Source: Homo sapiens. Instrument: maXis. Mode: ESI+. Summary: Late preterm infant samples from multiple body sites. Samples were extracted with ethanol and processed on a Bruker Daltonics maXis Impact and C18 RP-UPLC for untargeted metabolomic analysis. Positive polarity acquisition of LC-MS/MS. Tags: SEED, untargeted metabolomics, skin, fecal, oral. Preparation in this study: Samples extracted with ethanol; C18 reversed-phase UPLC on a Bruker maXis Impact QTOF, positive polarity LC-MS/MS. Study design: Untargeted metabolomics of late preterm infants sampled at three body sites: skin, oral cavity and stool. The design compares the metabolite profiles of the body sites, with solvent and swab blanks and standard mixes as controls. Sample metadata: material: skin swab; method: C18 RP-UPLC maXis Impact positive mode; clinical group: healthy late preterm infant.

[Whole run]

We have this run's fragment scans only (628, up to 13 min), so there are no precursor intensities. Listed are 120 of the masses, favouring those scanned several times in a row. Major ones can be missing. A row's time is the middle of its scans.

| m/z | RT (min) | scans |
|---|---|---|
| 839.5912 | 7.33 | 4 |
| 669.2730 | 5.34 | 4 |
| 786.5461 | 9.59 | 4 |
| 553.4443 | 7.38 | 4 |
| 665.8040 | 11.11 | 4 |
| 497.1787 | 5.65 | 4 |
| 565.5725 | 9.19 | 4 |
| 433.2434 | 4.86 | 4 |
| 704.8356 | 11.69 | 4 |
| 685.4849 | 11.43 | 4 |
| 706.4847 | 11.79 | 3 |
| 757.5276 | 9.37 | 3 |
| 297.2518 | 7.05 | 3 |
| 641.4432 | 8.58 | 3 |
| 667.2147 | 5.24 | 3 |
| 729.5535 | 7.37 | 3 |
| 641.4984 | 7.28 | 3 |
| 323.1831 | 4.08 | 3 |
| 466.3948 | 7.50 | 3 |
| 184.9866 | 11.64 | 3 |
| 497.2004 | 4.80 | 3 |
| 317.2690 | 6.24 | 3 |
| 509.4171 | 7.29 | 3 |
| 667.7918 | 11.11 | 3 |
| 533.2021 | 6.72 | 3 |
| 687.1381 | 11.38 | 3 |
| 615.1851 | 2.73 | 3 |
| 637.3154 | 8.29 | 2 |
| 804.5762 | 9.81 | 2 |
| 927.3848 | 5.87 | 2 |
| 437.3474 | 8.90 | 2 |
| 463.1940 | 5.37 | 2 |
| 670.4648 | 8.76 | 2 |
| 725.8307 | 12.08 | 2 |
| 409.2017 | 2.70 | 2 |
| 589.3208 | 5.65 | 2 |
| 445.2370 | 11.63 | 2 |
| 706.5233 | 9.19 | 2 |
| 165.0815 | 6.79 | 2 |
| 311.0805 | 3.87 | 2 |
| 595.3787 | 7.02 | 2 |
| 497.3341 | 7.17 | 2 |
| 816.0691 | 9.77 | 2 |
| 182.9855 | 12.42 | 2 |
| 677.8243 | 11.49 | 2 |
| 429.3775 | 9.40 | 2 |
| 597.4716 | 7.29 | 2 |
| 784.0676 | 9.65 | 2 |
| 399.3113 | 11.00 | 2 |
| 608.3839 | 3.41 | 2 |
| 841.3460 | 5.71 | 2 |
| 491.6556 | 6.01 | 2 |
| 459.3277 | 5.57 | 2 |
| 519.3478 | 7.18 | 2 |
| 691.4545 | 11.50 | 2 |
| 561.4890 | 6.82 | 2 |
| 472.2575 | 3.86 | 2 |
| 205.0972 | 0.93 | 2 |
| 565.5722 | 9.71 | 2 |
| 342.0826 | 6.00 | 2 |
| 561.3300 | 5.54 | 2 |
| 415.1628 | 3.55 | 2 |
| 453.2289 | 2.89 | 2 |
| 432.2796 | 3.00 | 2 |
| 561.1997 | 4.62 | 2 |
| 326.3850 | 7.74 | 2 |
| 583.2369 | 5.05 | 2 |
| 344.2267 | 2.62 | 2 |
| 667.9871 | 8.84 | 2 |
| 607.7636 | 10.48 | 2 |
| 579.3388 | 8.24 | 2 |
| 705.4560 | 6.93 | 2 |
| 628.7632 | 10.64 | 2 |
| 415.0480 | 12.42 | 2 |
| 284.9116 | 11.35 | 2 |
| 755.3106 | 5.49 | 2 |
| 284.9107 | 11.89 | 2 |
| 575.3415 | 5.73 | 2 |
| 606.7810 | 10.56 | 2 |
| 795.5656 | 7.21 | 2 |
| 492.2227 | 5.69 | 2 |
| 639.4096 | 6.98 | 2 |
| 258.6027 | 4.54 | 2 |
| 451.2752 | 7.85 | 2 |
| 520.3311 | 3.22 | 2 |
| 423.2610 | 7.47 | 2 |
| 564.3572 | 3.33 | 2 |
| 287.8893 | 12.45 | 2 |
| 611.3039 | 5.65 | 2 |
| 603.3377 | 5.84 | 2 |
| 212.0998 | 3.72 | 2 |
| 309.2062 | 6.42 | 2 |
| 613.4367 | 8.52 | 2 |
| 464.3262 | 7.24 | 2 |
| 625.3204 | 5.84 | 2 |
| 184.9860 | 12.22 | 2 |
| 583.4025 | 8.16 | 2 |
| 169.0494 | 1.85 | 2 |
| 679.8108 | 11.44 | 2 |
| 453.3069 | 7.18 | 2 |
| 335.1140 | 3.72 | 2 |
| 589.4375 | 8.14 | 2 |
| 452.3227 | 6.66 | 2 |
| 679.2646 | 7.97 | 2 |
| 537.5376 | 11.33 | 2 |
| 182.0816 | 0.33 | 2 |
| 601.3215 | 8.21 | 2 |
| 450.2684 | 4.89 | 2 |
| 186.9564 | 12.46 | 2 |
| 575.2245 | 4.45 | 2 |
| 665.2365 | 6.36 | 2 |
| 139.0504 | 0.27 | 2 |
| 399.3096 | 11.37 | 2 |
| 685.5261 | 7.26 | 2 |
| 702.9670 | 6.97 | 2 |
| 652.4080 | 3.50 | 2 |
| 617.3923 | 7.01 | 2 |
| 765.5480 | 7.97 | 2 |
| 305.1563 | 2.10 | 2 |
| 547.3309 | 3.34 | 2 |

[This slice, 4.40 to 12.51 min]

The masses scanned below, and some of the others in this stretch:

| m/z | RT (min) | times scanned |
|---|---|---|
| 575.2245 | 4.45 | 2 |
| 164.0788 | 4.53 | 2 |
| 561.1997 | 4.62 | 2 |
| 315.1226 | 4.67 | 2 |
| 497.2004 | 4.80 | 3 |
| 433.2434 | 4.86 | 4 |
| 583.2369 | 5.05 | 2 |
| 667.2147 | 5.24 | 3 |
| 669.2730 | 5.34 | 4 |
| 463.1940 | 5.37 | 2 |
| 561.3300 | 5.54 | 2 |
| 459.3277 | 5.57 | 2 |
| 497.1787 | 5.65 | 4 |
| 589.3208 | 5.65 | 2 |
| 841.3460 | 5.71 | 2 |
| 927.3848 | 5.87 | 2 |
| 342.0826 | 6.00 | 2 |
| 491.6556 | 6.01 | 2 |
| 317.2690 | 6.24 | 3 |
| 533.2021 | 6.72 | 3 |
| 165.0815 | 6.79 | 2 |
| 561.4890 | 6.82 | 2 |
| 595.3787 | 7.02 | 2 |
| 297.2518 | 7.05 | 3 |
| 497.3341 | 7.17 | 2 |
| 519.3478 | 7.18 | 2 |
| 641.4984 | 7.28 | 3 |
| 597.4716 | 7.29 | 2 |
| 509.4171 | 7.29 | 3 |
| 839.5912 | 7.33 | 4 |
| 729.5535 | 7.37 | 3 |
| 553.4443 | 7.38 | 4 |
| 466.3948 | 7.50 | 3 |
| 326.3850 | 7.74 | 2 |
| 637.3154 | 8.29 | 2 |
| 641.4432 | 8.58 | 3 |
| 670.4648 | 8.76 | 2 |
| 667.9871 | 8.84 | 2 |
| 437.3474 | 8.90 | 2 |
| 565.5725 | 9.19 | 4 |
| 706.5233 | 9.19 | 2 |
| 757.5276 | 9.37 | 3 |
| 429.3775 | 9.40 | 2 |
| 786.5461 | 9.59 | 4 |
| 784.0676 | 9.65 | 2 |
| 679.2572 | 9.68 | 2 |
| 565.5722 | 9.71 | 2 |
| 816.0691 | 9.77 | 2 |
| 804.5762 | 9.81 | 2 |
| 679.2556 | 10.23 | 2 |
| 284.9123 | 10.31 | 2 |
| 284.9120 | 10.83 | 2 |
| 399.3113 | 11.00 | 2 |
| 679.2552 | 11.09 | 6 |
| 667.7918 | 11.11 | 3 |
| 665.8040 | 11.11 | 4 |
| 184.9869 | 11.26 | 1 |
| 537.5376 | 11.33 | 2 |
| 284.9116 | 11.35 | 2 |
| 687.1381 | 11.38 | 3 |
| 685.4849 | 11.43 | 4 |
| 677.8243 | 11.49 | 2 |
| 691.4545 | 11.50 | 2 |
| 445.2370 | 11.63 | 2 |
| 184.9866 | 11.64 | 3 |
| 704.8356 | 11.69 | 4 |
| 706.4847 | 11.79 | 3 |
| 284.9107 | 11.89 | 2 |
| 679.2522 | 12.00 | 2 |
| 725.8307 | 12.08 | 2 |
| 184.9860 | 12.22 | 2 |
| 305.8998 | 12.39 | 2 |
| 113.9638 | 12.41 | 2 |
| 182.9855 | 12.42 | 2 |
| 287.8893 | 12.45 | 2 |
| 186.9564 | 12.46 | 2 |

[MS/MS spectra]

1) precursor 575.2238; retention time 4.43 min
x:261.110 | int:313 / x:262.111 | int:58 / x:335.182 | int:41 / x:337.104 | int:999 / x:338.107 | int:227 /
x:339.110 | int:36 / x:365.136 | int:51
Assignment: Tentative composition C31H36NaO9+. Estimated probability 0.60.

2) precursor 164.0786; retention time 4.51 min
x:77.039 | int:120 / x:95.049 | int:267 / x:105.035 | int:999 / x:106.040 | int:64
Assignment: The ion is C10H11O2+. The selected precursor is its M+1 isotope peak. Estimated probability 0.97.

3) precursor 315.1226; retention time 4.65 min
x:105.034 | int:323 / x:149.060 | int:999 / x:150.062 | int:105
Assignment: Tentatively Diethylene glycol dibenzoate, O=C(OCCOCCOC(=O)c1ccccc1)c1ccccc1 (C18H18O5, [M+H]+). Estimated probability 0.56.
Chance of each structure for C18H18O5 [M+H]+:
Diethylene glycol dibenzoate, O=C(OCCOCCOC(=O)c1ccccc1)c1ccccc1 (56%)
not listed (44%)

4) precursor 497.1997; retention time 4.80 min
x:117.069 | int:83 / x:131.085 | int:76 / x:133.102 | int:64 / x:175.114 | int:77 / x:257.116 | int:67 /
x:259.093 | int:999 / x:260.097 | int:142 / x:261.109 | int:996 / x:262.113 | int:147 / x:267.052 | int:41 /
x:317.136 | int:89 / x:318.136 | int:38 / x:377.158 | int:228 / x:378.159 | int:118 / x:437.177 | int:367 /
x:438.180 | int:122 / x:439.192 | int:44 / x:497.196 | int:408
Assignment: Mass differences fit C2H4O2 to 437.177. Tentative composition C22H34NaO11+. A better scan would help confirm this. Estimated probability 0.77.

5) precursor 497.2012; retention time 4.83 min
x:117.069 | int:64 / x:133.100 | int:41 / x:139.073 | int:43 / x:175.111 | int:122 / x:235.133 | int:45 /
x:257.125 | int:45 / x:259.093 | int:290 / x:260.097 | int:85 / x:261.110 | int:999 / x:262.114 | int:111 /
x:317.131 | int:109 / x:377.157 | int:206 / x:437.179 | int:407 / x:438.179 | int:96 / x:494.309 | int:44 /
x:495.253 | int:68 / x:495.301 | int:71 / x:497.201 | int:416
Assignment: Mass differences fit C2H4O2 to 437.179. Tentative composition C22H34NaO11+. A better scan would help confirm this. Estimated probability 0.75.

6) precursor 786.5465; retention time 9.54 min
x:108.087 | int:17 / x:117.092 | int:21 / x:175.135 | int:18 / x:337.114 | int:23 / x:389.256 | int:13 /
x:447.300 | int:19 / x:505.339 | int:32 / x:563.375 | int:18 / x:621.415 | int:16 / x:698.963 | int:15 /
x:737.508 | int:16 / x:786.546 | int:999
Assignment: A weak lead: PC O-36:6, C44H78NO7P, [M+Na]+. Another ion of the same compound would help confirm this. Estimated probability 0.62.

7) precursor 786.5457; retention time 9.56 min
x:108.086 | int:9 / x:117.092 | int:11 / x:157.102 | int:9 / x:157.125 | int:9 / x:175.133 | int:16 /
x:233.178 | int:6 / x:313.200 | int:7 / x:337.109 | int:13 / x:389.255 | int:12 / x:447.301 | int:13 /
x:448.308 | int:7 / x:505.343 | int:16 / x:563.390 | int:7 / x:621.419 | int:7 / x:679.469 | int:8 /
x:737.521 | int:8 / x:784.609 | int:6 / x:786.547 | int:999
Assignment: Probably PC O-36:6, C44H78NO7P, as [M+Na]+. Another ion of the same compound would help confirm this. Estimated probability 0.71.

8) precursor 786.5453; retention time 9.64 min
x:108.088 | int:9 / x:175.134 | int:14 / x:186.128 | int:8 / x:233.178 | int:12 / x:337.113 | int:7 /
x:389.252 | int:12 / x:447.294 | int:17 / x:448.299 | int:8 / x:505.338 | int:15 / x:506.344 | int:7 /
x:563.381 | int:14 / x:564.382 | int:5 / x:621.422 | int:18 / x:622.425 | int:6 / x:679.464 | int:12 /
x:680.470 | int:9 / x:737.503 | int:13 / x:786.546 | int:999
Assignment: Probably PC O-36:6, C44H78NO7P, as [M+Na]+. Another ion of the same compound would help confirm this. Estimated probability 0.72.

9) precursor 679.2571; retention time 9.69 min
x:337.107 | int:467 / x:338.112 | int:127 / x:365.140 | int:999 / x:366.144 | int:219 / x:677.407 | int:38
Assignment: Ranked ion formulas (unconfirmed): C33H43O15+ 0.25; C40H39O10+ 0.10.

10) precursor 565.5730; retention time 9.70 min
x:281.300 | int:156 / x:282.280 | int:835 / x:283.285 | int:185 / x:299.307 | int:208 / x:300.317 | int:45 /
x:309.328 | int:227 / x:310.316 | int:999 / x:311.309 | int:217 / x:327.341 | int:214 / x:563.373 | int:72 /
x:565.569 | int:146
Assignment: The ion is C36H73N2O2+. A better scan would help confirm this.

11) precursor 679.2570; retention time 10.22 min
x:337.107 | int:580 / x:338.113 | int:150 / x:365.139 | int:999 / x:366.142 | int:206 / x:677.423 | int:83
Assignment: Ranked ion formulas (unconfirmed): C33H43O15+ 0.25.

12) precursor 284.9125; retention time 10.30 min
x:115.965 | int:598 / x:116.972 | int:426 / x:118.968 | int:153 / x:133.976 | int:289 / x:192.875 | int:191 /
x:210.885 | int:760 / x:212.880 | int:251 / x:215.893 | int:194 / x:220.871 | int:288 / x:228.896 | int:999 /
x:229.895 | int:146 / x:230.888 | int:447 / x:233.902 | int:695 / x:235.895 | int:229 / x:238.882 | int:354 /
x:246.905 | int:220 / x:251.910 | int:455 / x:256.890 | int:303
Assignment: Reads as inorganic or metal-containing ion. Estimated probability 0.80.

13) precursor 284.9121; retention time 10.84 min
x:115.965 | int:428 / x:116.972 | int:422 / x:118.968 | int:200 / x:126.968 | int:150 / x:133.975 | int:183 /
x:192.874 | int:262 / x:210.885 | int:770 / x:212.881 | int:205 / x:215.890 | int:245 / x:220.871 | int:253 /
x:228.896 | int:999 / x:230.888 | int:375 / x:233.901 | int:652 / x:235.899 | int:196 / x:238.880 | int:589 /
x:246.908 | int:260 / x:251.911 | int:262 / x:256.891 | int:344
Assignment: Reads as inorganic or metal-containing ion. Estimated probability 0.80.

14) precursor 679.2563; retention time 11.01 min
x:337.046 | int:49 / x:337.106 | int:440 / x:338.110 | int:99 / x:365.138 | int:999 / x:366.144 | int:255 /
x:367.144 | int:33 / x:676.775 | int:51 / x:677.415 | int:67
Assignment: Ranked ion formulas (unconfirmed): C33H43O15+ 0.27; C40H39O10+ 0.11; C31H44NaO15+ 0.09.

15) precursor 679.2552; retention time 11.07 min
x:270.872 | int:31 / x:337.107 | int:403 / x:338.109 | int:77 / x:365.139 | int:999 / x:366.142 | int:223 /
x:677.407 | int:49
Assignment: Ranked ion formulas (unconfirmed): C40H39O10+ 0.18.

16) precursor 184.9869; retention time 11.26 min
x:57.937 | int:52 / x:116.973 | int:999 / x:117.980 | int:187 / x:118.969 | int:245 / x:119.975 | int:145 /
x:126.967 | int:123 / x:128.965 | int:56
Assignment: Reads as inorganic or metal-containing ion. Estimated probability 0.80.

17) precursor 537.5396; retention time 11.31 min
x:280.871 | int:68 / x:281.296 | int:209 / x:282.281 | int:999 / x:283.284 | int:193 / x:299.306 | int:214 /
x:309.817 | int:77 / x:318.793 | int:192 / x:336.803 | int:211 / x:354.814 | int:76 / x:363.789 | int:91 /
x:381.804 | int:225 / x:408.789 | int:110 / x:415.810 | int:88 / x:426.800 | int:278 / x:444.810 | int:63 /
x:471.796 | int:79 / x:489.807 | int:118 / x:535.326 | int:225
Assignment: [M+H]+ of C34H68N2O2; a weak lead is N-[2-(hexadecanoylamino)ethyl]hexadecanamide, CCCCCCCCCCCCCCCC(=O)NCCNC(=O)CCCCCCCCCCCCCCC or something close to it.

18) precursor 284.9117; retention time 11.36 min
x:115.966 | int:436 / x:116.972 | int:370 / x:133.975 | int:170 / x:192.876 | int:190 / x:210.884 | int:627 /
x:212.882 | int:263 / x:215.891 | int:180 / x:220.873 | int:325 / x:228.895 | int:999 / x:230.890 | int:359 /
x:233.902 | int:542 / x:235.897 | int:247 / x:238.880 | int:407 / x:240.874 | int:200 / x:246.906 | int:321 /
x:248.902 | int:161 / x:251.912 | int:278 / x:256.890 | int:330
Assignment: Reads as inorganic or metal-containing ion. Estimated probability 0.80.

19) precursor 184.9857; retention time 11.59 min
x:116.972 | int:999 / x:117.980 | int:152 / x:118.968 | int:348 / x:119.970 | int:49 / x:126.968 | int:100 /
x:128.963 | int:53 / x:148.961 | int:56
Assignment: Reads as inorganic or metal-containing ion. Estimated probability 0.80.

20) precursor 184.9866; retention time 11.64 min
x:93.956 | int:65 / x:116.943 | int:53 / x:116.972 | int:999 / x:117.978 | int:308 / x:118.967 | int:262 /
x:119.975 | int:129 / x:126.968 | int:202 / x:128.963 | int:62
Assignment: Reads as inorganic or metal-containing ion. Estimated probability 0.80.

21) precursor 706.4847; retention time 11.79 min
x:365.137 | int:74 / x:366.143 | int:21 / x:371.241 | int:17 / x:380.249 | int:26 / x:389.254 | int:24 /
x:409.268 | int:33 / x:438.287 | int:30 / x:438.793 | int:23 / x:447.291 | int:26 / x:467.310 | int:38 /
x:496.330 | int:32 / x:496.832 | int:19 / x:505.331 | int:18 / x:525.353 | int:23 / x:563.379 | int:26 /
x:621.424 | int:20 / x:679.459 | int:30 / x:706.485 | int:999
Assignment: Ranked ion formulas (unconfirmed): C40H69NO7P+ 0.21.

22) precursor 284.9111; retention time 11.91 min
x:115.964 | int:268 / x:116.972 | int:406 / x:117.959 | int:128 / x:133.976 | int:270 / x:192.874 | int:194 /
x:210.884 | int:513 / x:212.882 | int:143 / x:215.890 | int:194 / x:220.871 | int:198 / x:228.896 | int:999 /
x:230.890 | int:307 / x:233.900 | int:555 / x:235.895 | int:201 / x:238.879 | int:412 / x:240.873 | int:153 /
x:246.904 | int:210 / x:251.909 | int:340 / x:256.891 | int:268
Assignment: Reads as inorganic or metal-containing ion. Estimated probability 0.80.

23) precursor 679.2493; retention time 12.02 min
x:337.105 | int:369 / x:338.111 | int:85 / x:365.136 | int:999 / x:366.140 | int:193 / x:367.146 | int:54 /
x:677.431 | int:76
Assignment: Ranked ion formulas (unconfirmed): C29H43O18+ 0.13.

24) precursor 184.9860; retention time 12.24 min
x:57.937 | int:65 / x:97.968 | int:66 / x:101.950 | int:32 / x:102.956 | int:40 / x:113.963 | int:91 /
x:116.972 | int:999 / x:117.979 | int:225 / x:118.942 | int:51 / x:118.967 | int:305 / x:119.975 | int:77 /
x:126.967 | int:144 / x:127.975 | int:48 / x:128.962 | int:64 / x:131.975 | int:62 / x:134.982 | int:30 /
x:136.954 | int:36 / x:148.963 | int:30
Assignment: Reads as inorganic or metal-containing ion. Estimated probability 0.80.

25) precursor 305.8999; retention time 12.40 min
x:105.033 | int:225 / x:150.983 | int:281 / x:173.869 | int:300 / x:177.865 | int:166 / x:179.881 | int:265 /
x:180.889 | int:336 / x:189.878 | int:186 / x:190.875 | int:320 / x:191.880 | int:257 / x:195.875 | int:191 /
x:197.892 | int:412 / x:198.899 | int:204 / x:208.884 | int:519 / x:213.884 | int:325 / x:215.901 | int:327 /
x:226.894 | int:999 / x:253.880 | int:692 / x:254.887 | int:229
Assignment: Reads as inorganic or metal-containing ion. Estimated probability 0.80.

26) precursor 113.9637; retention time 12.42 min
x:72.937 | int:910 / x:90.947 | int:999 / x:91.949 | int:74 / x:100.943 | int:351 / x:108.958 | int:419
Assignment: Reads as inorganic or metal-containing ion. Estimated probability 0.80.

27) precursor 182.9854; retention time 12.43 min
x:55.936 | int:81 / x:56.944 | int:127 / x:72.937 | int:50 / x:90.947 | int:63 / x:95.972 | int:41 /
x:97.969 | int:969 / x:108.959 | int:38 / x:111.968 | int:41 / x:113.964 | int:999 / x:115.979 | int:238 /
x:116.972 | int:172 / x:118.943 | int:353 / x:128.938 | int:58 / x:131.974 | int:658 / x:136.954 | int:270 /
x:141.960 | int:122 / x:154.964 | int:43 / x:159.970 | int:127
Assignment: Reads as inorganic or metal-containing ion. Estimated probability 0.80.

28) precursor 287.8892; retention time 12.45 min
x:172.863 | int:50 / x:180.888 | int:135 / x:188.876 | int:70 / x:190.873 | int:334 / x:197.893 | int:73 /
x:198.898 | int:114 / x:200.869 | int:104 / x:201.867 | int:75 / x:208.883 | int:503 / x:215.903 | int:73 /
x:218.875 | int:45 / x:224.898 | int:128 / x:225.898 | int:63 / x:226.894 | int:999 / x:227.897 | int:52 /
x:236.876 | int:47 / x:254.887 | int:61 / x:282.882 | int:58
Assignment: Reads as inorganic or metal-containing ion. Estimated probability 0.80.

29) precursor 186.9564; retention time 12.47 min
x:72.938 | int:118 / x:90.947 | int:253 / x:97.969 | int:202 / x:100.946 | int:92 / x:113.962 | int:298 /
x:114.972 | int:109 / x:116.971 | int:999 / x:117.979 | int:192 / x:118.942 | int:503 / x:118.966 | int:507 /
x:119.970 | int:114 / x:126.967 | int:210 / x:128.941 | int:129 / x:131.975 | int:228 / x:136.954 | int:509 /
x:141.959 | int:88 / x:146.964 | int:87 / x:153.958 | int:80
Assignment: Reads as inorganic or metal-containing ion. Estimated probability 0.80.

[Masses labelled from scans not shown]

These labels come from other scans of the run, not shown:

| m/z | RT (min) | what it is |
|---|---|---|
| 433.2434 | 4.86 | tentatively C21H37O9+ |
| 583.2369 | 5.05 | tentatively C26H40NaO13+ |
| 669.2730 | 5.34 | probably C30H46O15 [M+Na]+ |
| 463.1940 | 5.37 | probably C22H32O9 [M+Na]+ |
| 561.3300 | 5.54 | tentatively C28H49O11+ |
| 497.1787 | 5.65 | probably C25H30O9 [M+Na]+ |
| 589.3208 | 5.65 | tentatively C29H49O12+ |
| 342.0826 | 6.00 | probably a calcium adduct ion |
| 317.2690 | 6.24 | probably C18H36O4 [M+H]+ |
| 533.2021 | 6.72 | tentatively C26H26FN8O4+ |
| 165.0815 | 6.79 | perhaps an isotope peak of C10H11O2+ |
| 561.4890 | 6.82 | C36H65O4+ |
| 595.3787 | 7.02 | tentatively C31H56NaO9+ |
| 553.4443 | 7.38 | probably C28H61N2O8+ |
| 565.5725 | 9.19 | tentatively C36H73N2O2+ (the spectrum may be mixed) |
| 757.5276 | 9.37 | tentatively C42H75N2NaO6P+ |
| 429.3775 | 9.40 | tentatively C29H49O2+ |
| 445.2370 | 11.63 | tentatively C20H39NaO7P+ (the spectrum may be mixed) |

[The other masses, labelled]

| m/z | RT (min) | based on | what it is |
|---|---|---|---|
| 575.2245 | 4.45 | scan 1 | tentatively C31H36NaO9+ |
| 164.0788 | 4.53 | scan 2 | perhaps an isotope peak of C10H11O2+ |
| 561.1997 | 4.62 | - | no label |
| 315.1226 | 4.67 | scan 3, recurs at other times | tentatively Diethylene glycol dibenzoate, C18H18O5 [M+H]+, usually a lab contaminant (perhaps background, or a peak's tail) |
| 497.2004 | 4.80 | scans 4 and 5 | tentatively C22H34NaO11+ |
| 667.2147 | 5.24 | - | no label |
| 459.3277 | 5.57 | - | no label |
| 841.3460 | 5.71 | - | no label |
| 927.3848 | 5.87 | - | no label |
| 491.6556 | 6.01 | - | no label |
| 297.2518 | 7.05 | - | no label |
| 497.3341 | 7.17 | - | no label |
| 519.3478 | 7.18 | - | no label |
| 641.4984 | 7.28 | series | likely an ethoxylated polymer, in a series 44.026 Da apart in neutral mass |
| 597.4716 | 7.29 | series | likely an ethoxylated polymer, in a series 44.026 Da apart in neutral mass |
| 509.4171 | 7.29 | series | likely an ethoxylated polymer, in a series 44.026 Da apart in neutral mass |
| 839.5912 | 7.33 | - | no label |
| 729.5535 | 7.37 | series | likely an ethoxylated polymer, in a series 44.026 Da apart in neutral mass |
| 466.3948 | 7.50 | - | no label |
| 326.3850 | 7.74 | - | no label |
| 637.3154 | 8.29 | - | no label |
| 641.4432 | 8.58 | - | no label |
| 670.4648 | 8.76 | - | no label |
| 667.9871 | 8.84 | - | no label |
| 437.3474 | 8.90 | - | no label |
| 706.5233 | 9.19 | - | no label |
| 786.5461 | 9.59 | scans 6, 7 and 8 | likely PC O-36:6, C44H78NO7P [M+Na]+ |
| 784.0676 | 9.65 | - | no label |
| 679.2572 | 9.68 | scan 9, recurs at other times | no label (perhaps background, or a peak's tail) |
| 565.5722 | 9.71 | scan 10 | probably C36H73N2O2+ |
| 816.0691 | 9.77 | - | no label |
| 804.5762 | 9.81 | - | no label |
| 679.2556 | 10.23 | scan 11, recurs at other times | no label (perhaps background, or a peak's tail) |
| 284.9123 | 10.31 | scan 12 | probably an inorganic or metal-containing ion |
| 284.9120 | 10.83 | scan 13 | probably an inorganic or metal-containing ion |
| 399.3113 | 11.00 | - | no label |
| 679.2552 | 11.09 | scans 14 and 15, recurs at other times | no label (perhaps background, or a peak's tail) |
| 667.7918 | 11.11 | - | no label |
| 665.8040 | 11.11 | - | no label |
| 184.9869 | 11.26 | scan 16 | probably an inorganic or metal-containing ion |
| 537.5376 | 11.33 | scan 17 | tentatively N-[2-(hexadecanoylamino)ethyl]hexadecanamide or an isomer, C34H68N2O2 [M+H]+, usually a lab contaminant |
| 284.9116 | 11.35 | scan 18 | probably an inorganic or metal-containing ion |
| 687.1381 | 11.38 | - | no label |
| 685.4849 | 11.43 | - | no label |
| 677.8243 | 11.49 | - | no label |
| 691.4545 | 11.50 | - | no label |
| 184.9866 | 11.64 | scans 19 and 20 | probably an inorganic or metal-containing ion |
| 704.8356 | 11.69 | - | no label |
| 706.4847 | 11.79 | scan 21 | no label |
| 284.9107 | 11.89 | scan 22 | probably an inorganic or metal-containing ion |
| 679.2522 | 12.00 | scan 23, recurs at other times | no label (perhaps background, or a peak's tail) |
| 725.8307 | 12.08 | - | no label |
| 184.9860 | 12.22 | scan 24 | probably an inorganic or metal-containing ion |
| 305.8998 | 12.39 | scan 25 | probably an inorganic or metal-containing ion |
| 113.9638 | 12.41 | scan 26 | probably an inorganic or metal-containing ion |
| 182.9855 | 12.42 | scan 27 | probably an inorganic or metal-containing ion |
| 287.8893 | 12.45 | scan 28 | probably an inorganic or metal-containing ion |
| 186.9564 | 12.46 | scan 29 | probably an inorganic or metal-containing ion |